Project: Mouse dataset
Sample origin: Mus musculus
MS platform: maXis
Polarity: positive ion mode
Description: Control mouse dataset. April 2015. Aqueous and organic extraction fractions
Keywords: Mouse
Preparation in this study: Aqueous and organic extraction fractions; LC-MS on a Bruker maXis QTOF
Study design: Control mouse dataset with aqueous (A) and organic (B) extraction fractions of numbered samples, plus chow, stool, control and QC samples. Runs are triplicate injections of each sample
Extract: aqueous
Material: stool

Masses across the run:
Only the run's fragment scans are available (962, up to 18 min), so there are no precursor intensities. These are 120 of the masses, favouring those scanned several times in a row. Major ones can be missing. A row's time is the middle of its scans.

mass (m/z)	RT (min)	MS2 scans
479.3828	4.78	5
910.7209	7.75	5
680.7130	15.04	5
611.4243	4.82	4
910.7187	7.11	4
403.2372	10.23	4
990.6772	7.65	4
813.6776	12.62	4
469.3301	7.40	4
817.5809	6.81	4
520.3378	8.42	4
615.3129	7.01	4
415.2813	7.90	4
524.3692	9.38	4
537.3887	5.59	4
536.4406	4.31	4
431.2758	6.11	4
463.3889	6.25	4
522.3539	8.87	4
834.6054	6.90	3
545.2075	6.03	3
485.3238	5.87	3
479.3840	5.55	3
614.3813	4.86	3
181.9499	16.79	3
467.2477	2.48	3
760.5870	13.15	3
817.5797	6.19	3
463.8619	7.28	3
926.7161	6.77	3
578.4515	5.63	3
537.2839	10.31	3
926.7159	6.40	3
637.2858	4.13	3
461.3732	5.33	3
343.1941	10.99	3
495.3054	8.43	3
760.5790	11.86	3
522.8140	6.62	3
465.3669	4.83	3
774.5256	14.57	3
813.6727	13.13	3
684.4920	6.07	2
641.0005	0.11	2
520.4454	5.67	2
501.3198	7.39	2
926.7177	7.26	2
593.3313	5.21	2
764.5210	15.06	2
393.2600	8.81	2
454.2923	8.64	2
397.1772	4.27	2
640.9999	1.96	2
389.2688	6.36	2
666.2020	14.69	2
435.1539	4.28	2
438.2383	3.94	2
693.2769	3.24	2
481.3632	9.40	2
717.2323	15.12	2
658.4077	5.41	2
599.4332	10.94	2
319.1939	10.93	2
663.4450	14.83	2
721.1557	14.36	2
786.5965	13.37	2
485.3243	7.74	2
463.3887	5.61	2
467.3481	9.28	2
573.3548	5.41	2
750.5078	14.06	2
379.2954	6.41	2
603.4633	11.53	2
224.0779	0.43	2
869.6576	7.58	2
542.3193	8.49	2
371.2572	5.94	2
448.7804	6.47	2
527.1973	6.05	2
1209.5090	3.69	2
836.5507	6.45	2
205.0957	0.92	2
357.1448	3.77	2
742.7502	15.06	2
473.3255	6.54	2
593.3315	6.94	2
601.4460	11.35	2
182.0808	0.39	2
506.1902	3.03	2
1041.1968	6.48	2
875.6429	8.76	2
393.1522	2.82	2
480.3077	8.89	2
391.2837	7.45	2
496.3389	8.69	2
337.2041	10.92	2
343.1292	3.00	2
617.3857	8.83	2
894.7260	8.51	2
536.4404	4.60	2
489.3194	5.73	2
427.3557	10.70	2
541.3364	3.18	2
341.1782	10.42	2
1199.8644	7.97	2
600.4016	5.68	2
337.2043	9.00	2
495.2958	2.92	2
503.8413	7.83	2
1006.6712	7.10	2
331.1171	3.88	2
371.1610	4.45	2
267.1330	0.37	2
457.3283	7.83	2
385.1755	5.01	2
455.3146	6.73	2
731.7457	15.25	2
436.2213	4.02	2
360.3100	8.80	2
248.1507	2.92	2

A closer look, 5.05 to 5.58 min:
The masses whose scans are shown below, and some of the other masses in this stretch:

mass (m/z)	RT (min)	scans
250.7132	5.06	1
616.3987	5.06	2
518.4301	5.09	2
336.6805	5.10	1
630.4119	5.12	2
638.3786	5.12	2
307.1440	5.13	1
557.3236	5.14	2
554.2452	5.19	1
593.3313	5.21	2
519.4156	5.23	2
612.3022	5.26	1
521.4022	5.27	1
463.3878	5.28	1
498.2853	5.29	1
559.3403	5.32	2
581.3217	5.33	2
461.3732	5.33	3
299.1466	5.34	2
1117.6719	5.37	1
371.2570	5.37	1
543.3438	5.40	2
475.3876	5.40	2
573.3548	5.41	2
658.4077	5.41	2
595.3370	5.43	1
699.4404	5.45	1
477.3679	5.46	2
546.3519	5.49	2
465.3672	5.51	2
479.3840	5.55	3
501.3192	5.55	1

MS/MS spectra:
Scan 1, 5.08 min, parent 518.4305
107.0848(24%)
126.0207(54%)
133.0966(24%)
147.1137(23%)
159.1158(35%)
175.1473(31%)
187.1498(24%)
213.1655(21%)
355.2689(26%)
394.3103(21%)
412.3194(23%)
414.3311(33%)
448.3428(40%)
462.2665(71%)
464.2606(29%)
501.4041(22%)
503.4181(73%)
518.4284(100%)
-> Best ion formula, uncertain: C31H56N3O3+.

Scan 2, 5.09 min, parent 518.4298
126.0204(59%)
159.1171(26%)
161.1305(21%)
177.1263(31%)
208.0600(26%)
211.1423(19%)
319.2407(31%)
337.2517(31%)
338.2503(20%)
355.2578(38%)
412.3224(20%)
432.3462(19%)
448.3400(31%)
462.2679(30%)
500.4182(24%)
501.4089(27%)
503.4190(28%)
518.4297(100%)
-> Best ion formula, uncertain: C31H56N3O3+.

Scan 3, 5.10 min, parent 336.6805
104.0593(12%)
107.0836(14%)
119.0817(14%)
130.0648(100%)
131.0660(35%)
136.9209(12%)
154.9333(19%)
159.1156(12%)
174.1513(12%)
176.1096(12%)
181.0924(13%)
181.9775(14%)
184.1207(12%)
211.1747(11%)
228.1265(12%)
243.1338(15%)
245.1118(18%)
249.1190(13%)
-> By mass alone: 130.0648 C9H8N+. Commonly read as 130.0648 (indole methylene), though other structures fit.

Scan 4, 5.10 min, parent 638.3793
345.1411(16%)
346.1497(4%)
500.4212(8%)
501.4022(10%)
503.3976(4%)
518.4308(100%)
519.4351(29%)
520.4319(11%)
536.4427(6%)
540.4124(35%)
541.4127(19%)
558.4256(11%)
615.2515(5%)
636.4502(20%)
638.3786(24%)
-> C31H57N3NaO7S+; most likely C31H57N3O7S as [M+Na]+. No structure assigned. This ion alone may not settle the call.
Peak assignments: 638.3786 C31H57N3NaO7S+ precursor; 558.4256 C31H57N3NaO4+ loss of SO3; 540.4124 C31H55N3NaO3+ loss of H2O4S; 518.4308 C29H57N3NaO3+ loss of C2O4S; 503.3976 C29H56N2NaOS+ loss of C2HNO6

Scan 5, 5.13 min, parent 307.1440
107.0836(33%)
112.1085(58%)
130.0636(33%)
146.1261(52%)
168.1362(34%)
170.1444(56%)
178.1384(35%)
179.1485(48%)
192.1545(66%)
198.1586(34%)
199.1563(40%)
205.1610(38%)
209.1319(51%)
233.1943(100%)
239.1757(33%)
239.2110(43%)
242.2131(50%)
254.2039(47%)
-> No annotation.

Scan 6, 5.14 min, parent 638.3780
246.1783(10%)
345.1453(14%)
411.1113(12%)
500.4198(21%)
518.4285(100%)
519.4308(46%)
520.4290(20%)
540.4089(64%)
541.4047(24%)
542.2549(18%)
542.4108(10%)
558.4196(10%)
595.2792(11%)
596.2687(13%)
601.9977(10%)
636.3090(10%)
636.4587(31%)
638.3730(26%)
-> Best ion formula, uncertain: C31H57N3NaO7S+. This ion alone may not settle the call.
Peak assignments: 638.3730 C31H57N3NaO7S+ precursor; 558.4196 C31H57N3NaO4+ loss of SO3; 540.4089 C31H55N3NaO3+ loss of H2O4S; 518.4285 C29H57N3NaO3+ loss of C2O4S; 500.4198 C29H55N3NaO2+ loss of C2H2O5S; 246.1783 C11H24N3O3+

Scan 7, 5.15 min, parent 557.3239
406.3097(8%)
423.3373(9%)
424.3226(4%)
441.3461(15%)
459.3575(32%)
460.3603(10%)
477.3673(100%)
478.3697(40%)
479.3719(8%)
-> Best ion formula, uncertain: C28H49N2O7S+.
Peak assignments: 477.3673 C28H49N2O4+ loss of SO3; 459.3575 C28H47N2O3+ loss of H2O4S; 441.3461 C25H49N2O2S+ loss of C3O5; 423.3373 C25H47N2OS+ loss of C3H2O6

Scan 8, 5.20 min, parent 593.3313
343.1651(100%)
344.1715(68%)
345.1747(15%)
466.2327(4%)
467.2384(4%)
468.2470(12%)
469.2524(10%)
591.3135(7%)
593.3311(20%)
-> C33H45N4O6+; most likely C33H44N4O6 as [M+H]+. No structure assigned. Class: Tetrapyrroles and derivatives.
Ranked candidates for C33H44N4O6 [M+H]+: CCC1=C(C)C(=O)NC1CC1=NC(=Cc2[nH]c(CC3NC(=O)C(CC)C3C)c(C)c2CCC(=O)O)C(CCC(=O)O)=C1C (in silico) 0.12; CCC=C(C)C(Cc1[nH]c(C=C2N=C(CC3NC(=O)C(C)=C3CC)C(C)=C2CCC(=O)O)c(CCC(=O)O)c1C)NC=O 0.04; something else 0.84
Peak assignments: 593.3311 C33H45N4O6+ precursor; 468.2470 C26H34N3O5+ loss of C7H11NO; 467.2384 C28H35O6+ loss of C5H10N4

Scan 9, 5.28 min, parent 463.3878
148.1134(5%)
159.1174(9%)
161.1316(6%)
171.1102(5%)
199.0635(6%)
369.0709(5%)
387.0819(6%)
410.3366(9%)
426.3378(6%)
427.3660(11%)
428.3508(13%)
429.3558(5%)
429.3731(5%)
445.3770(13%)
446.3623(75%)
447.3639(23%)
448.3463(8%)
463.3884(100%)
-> The ion is C28H51N2O3+.
Peak assignments: 463.3884 C28H51N2O3+ precursor; 446.3623 C28H48NO3+ loss of NH3; 445.3770 C28H49N2O2+ loss of H2O; 428.3508 C28H46NO2+ loss of H2O + NH3; 427.3660 C28H47N2O+ loss of 2 H2O; 161.1316 C12H17+

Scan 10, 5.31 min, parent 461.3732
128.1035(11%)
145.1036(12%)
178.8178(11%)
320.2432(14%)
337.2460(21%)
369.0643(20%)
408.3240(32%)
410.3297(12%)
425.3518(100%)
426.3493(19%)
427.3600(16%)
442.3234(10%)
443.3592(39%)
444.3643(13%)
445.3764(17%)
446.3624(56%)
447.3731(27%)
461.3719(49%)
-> Best ion formula, uncertain: C28H49N2O3+.
Ranked candidates: Putrescine-CA, CC(CCC(=O)NCCCCN)C1CCC2C3C(O)CC4CC(O)CCC4(C)C3CC(O)C12C as [M+H-H2O]+ 0.23; CC(CCC(=O)NCCCCN)C1CCC2C3C(=O)CC4CC(O)CCC4(C)C3CCC12C as [M+H]+ (in silico) 0.03; something else 0.74
Peak assignments: 461.3719 C28H49N2O3+ precursor; 443.3592 C28H47N2O2+ loss of H2O; 425.3518 C28H45N2O+ loss of 2 H2O; 410.3297 C27H42N2O+•; 408.3240 C28H42NO+ loss of 2 H2O + NH3; 337.2460 C19H33N2O3+ loss of C9H16; 320.2432 C19H32N2O2+•

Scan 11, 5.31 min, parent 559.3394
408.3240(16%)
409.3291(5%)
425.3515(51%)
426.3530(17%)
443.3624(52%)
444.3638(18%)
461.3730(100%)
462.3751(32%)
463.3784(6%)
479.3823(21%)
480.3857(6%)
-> C28H51N2O7S+; most likely C28H50N2O7S as [M+H]+. No structure assigned. Class: Steroids and steroid derivatives.
Ranked candidates for C28H50N2O7S [M+H]+: CC(CCC(=O)NCCCCN)C1CCC2C3C(O)CC4CC(OS(=O)(=O)O)CCC4(C)C3CC(O)C12C (in silico) 0.17; CC(CCC(=O)NCCCCN)C1CCC2C3C(O)CC4CC(O)CCC4(C)C3CC(OS(=O)(=O)O)C12C (in silico) 0.04; CC(CCC(=O)NCCCCN)C1CCC2C3C(OS(=O)(=O)O)CC4CC(O)CCC4(C)C3CC(O)C12C (in silico) 0.03; something else 0.76
Peak assignments: 479.3823 C28H51N2O4+ loss of SO3; 461.3730 C28H49N2O3+ loss of H2O4S; 443.3624 C25H51N2O2S+ loss of C3O5; 425.3515 C25H49N2OS+ loss of C3H2O6; 408.3240 C25H44O4+•

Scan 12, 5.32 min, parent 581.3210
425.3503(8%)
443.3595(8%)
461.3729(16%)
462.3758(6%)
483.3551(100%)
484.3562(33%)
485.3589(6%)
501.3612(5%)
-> Comes out with scan 11, and together they fit one molecule, C28H50N2O7S, as [M+H]+ there and [M+Na]+ here. The ion is then C28H50N2NaO7S+.
Ranked candidates for C28H50N2O7S [M+Na]+: CC(CCC(=O)NCCCCN)C1CCC2C3C(O)CC4CC(OS(=O)(=O)O)CCC4(C)C3CC(O)C12C (in silico) 0.13; CC(CCC(=O)NCCCCN)C1CCC2C3C(O)CC4CC(O)CCC4(C)C3CC(OS(=O)(=O)O)C12C (in silico) 0.05; CC(CCC(=O)NCCCCN)C1CCC2C3C(OS(=O)(=O)O)CC4CC(O)CCC4(C)C3CC(O)C12C (in silico) 0.04; something else 0.78
Peak assignments: 501.3612 C28H50N2NaO4+ loss of SO3; 483.3551 C28H48N2NaO3+ loss of H2O4S; 461.3729 C26H50N2NaO3+ loss of C2O4S; 443.3595 C26H48N2NaO2+ loss of C2H2O5S

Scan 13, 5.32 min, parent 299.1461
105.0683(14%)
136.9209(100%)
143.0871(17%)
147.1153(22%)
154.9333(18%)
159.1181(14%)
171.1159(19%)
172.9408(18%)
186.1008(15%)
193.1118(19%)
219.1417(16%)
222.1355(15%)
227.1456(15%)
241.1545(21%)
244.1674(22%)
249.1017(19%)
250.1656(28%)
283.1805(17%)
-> By mass alone: 171.1159 C13H15+.

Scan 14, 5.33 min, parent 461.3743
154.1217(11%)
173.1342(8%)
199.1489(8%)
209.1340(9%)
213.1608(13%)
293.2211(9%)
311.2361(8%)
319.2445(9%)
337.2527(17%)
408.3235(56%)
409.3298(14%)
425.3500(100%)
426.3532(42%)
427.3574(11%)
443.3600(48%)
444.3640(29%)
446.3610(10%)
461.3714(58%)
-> C28H49N2O3+; most likely C28H48N2O3 as [M+H]+. No structure assigned.
Ranked candidates for C28H50N2O4 [M+H-H2O]+: Putrescine-CA, CC(CCC(=O)NCCCCN)C1CCC2C3C(O)CC4CC(O)CCC4(C)C3CC(O)C12C 0.15; something else 0.85
Peak assignments: 461.3714 C28H49N2O3+ precursor; 443.3600 C28H47N2O2+ loss of H2O; 425.3500 C28H45N2O+ loss of 2 H2O; 408.3235 C28H42NO+ loss of 2 H2O + NH3; 293.2211 C17H29N2O2+ loss of C11H20O; 154.1217 C9H16NO+

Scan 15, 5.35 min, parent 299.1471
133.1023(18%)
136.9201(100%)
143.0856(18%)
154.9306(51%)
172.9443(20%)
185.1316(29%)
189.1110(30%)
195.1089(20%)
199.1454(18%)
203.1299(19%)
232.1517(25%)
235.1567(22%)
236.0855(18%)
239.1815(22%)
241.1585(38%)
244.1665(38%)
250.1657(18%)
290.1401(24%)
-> By mass alone: 143.0856 C11H11+.

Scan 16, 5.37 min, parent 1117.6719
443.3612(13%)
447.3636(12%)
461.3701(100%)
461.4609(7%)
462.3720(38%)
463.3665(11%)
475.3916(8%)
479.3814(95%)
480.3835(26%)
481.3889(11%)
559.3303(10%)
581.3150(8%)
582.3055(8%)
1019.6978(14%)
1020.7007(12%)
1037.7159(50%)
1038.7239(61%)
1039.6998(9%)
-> Comes out with scan 11, and together they fit one molecule, C28H50N2O7S, as [M+H]+ there and [2M+H]+ here. So this ion is probably C56H101N4O14S2+.
Peak assignments: 1039.6998 C55H99N4O12S+ loss of CH2O2S; 1037.7159 C56H101N4O11S+ loss of SO3; 1020.7007 C56H98N3O13+ loss of H3NOS2

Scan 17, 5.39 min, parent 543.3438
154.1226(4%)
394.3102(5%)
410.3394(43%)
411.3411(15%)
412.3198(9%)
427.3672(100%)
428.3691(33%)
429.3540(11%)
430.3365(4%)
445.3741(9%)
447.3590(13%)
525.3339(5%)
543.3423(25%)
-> Best ion formula, uncertain: C28H51N2O6S+.
Peak assignments: 543.3423 C28H51N2O6S+ precursor; 525.3339 C28H49N2O5S+ loss of H2O; 429.3540 C25H49O5+ loss of C3H2N2OS; 427.3672 C25H51N2OS+ loss of C3O5; 154.1226 C9H16NO+

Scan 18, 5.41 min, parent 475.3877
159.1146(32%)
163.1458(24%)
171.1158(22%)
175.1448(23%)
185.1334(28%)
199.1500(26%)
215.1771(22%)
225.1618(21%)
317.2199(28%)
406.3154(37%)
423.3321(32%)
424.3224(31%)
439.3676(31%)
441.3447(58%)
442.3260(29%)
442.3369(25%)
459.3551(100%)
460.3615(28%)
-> Neutral losses: 2 H2O to 439.3676. Tentative formulas, best first: C29H51N2O3+ 0.86. If right, neutral C29H50N2O3, [M+H]+. Assuming C29H51N2O3+: fragment formulas: 459.3551 C28H47N2O3+, 441.3447 C28H45N2O2+, 439.3676 C29H47N2O+, 423.3321 C28H43N2O+, 317.2199 C19H29N2O2+, 225.1618 C17H21+, 215.1771 C16H23+, 171.1158 C13H15+.

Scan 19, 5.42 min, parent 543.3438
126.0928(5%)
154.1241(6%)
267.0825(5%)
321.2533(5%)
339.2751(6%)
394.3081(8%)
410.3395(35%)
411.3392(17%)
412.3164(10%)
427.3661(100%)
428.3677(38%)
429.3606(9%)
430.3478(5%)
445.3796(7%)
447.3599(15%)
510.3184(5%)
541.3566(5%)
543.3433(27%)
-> Best ion formula, uncertain: C28H51N2O6S+. This scan alone may not settle the call.
Peak assignments: 543.3433 C28H51N2O6S+ precursor; 445.3796 C28H49N2O2+ loss of H2O4S; 430.3478 C24H48NO5+ loss of C4H3NOS; 411.3392 C24H47N2OS+ loss of C4H4O5; 394.3081 C27H40NO+; 267.0825 C17H15OS+

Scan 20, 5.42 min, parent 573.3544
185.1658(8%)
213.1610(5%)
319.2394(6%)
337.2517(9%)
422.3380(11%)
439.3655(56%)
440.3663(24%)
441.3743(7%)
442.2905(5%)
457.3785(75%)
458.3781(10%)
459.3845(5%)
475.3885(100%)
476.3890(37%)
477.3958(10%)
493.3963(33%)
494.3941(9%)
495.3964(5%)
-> C29H53N2O7S+; most likely C29H52N2O7S as [M+H]+. No structure assigned. Class: Steroids and steroid derivatives.
Ranked candidates for C29H52N2O7S [M+H]+: CC(CCC(=O)NCCCCCN)C1CCC2C3C(O)CC4CC(OS(=O)(=O)O)CCC4(C)C3CC(O)C12C (in silico) 0.17; CC(CCC(=O)NCCCCCN)C1CCC2C3C(O)CC4CC(O)CCC4(C)C3CC(OS(=O)(=O)O)C12C (in silico) 0.03; something else 0.80
Peak assignments: 493.3963 C29H53N2O4+ loss of SO3; 475.3885 C29H51N2O3+ loss of H2O4S; 457.3785 C26H53N2O2S+ loss of C3O5; 441.3743 C27H53O2S+ loss of C2N2O5; 422.3380 C26H46O4+•; 337.2517 C16H37N2O3S+; 319.2394 C16H35N2O2S+

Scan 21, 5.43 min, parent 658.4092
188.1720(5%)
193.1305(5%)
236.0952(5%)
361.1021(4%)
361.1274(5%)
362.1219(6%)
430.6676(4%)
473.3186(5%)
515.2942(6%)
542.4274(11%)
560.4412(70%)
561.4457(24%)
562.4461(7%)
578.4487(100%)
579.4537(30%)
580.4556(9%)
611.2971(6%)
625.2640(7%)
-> Best ion formula, uncertain: C33H60N3O8S+.
Ranked candidates for C33H59N3O8S [M+H]+: CC(=O)NCCCCNCCCNC(=O)CCC(C)C1CCC2C3C(O)CC4CC(OS(=O)(=O)O)CCC4(C)C3CC(O)C12C (in silico) 0.08; CC(=O)NCCCNCCCCNC(=O)CCC(C)C1CCC2C3C(O)CC4CC(OS(=O)(=O)O)CCC4(C)C3CC(O)C12C (in silico) 0.04; CC(=O)NCCCCNCCCNC(=O)CCC(C)C1CCC2C3C(OS(=O)(=O)O)CC4CC(O)CCC4(C)C3CC(O)C12C (in silico) 0.03; something else 0.85
Peak assignments: 578.4487 C33H60N3O5+ loss of SO3; 560.4412 C33H58N3O4+ loss of H2O4S; 473.3186 C24H45N2O7+ loss of C9H15NOS; 236.0952 C9H18NO4S+

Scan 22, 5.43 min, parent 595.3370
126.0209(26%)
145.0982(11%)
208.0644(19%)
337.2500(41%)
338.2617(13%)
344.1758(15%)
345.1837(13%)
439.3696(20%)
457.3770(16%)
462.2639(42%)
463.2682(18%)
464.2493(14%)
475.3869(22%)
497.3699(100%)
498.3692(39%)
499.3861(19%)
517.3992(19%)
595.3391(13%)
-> Elutes with scan 20, and together they fit one molecule, C29H52N2O7S, as [M+H]+ there and [M+Na]+ here. That would make the ion C29H52N2NaO7S+.
Peak assignments: 595.3391 C29H52N2NaO7S+ precursor; 499.3861 C29H52N2NaO3+ loss of O4S; 497.3699 C29H50N2NaO3+ loss of H2O4S; 475.3869 C27H52N2NaO3+ loss of C2O4S; 457.3770 C27H50N2NaO2+ loss of C2H2O5S; 208.0644 C7H14NO4S+; 126.0209 C2H8NO3S+

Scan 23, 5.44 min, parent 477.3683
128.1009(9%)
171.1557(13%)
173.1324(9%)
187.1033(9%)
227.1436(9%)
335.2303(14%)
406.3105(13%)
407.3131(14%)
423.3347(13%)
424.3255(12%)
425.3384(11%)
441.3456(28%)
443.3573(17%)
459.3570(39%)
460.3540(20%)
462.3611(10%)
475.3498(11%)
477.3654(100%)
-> Best ion formula, uncertain: C28H49N2O4+.
Peak assignments: 477.3654 C28H49N2O4+ precursor; 459.3570 C28H47N2O3+ loss of H2O; 441.3456 C28H45N2O2+ loss of 2 H2O; 425.3384 C24H45N2O4+ loss of C4H4; 424.3255 C24H44N2O4+•; 423.3347 C28H43N2O+ loss of 3 H2O; 407.3131 C25H43O4+ loss of C3H6N2; 406.3105 C28H40NO+; 335.2303 C19H31N2O3+ loss of C9H18O; 227.1436 C16H19O+; 173.1324 C13H17+

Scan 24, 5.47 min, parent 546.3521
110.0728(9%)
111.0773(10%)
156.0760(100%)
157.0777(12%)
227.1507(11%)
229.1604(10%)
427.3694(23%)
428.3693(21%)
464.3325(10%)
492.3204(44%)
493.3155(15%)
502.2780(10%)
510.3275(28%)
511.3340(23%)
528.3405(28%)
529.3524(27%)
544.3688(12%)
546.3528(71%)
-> Likely His-CA, CC(CCC(=O)NC(Cc1cnc[nH]1)C(=O)O)C1CCC2C3C(O)CC4CC(O)CCC4(C)C3CC(O)C12C or a close isomer (C30H47N3O6, [M+H]+). Class: Steroids and steroid derivatives.
Ranked candidates for C30H47N3O6 [M+H]+: His-CA, CC(CCC(=O)NC(Cc1cnc[nH]1)C(=O)O)C1CCC2C3C(O)CC4CC(O)CCC4(C)C3CC(O)C12C 0.32; CC(CCC(=O)c1ncc(CC(N)C(=O)O)[nH]1)C1CCC2C3C(O)CC4CC(O)CCC4(C)C3CC(O)C12C 0.07; something else 0.61
Peak assignments: 546.3528 C30H48N3O6+ precursor; 529.3524 C30H47N3O5+•; 528.3405 C30H46N3O5+ loss of H2O; 510.3275 C30H44N3O4+ loss of 2 H2O; 493.3155 C26H43N3O6+•; 492.3204 C30H42N3O3+ loss of 3 H2O; 464.3325 C27H46NO5+ loss of C3H2N2O; 427.3694 C28H47N2O+ loss of C2HNO5; 156.0760 C6H10N3O2+

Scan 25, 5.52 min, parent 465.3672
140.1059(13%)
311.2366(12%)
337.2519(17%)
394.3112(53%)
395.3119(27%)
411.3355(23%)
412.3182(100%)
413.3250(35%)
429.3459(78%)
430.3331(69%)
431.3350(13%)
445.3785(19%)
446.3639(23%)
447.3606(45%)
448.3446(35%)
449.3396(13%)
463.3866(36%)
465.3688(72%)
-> Likely 1,3-diaminopropane-CA, CC(CCC(=O)NCCCN)C1CCC2C3C(O)CC4CC(O)CCC4(C)C3CC(O)C12C or a close isomer (C27H48N2O4, [M+H]+). Class: Steroids and steroid derivatives.
Ranked candidates for C27H48N2O4 [M+H]+: 1,3-diaminopropane-CA, CC(CCC(=O)NCCCN)C1CCC2C3C(O)CC4CC(O)CCC4(C)C3CC(O)C12C 0.35; CC(CCC(=O)NCCCN)C1CCC2C3C(O)C(O)C4CC(O)CCC4(C)C3CCC12C (in silico) 0.03; something else 0.62
Peak assignments: 465.3688 C27H49N2O4+ precursor; 430.3331 C27H44NO3+ loss of H2O + NH3; 429.3459 C27H45N2O2+ loss of 2 H2O; 413.3250 C27H43NO2+•; 412.3182 C27H42NO2+ loss of 2 H2O + NH3; 411.3355 C27H43N2O+ loss of 3 H2O; 395.3119 C24H43O4+ loss of C3H6N2; 394.3112 C27H40NO+; 337.2519 C24H33O+; 140.1059 C8H14NO+

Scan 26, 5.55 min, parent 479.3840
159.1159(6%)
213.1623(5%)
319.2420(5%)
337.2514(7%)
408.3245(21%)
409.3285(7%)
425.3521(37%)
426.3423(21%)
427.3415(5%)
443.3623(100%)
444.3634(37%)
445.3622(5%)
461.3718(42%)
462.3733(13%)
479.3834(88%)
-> Likely Putrescine-CA, CC(CCC(=O)NCCCCN)C1CCC2C3C(O)CC4CC(O)CCC4(C)C3CC(O)C12C or a close isomer (C28H50N2O4, [M+H]+). Class: Steroids and steroid derivatives.
Ranked candidates for C28H50N2O4 [M+H]+: Putrescine-CA, CC(CCC(=O)NCCCCN)C1CCC2C3C(O)CC4CC(O)CCC4(C)C3CC(O)C12C 0.47; CC(CCC(=O)NCCCCN)C1CCC2C3C(O)C(O)C4CC(O)CCC4(C)C3CCC12C (in silico) 0.03; something else 0.50
Peak assignments: 479.3834 C28H51N2O4+ precursor; 461.3718 C28H49N2O3+ loss of H2O; 443.3623 C28H47N2O2+ loss of 2 H2O; 425.3521 C28H45N2O+ loss of 3 H2O; 408.3245 C28H42NO+; 213.1623 C16H21+; 159.1159 C12H15+

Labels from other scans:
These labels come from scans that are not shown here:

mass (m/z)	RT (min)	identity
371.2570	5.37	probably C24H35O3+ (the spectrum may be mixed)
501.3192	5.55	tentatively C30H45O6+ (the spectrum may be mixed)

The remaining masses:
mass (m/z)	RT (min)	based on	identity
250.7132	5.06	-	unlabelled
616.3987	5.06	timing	probably [M+H]+ of the molecule that gives 638.3786 (C31H57N3O7S)
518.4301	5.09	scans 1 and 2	tentatively C31H56N3O3+
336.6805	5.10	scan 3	unlabelled
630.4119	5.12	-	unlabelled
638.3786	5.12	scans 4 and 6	probably C31H57N3O7S [M+Na]+
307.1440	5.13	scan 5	unlabelled
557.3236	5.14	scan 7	tentatively C28H49N2O7S+
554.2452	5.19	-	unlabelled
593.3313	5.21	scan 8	probably C33H44N4O6 [M+H]+
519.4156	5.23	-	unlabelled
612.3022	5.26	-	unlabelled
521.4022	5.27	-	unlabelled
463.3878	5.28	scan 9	C28H51N2O3+
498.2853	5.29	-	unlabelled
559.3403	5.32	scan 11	probably C28H50N2O7S [M+H]+
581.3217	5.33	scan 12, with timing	probably [M+Na]+ of the molecule that gives 559.3403 (C28H50N2O7S)
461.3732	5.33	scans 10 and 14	probably C28H48N2O3 [M+H]+
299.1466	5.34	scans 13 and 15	unlabelled
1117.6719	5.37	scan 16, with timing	probably [2M+H]+ of the molecule that gives 559.3403 (C28H50N2O7S)
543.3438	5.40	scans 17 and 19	tentatively C28H51N2O6S+
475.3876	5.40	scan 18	unlabelled
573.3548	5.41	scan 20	probably C29H52N2O7S [M+H]+
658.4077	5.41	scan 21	tentatively C33H60N3O8S+
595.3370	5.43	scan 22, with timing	probably [M+Na]+ of the molecule that gives 573.3548 (C29H52N2O7S)
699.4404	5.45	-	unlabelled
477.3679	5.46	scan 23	tentatively C28H49N2O4+
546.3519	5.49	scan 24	likely His-CA or an isomer, C30H47N3O6 [M+H]+
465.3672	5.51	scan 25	likely 1,3-diaminopropane-CA or an isomer, C27H48N2O4 [M+H]+
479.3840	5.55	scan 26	likely Putrescine-CA or an isomer, C28H50N2O4 [M+H]+

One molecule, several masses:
- At 5.12 min, 2 masses probably come from one molecule, C31H57N3O7S: 638.3786 [M+Na]+ and 616.3987 [M+H]+.
- At 5.32 min, 3 masses probably come from one molecule, C28H50N2O7S: 559.3403 [M+H]+, 581.3217 [M+Na]+ and 1117.6719 [2M+H]+.
- At 5.41 min, 2 masses probably come from one molecule, C29H52N2O7S: 573.3548 [M+H]+ and 595.3370 [M+Na]+.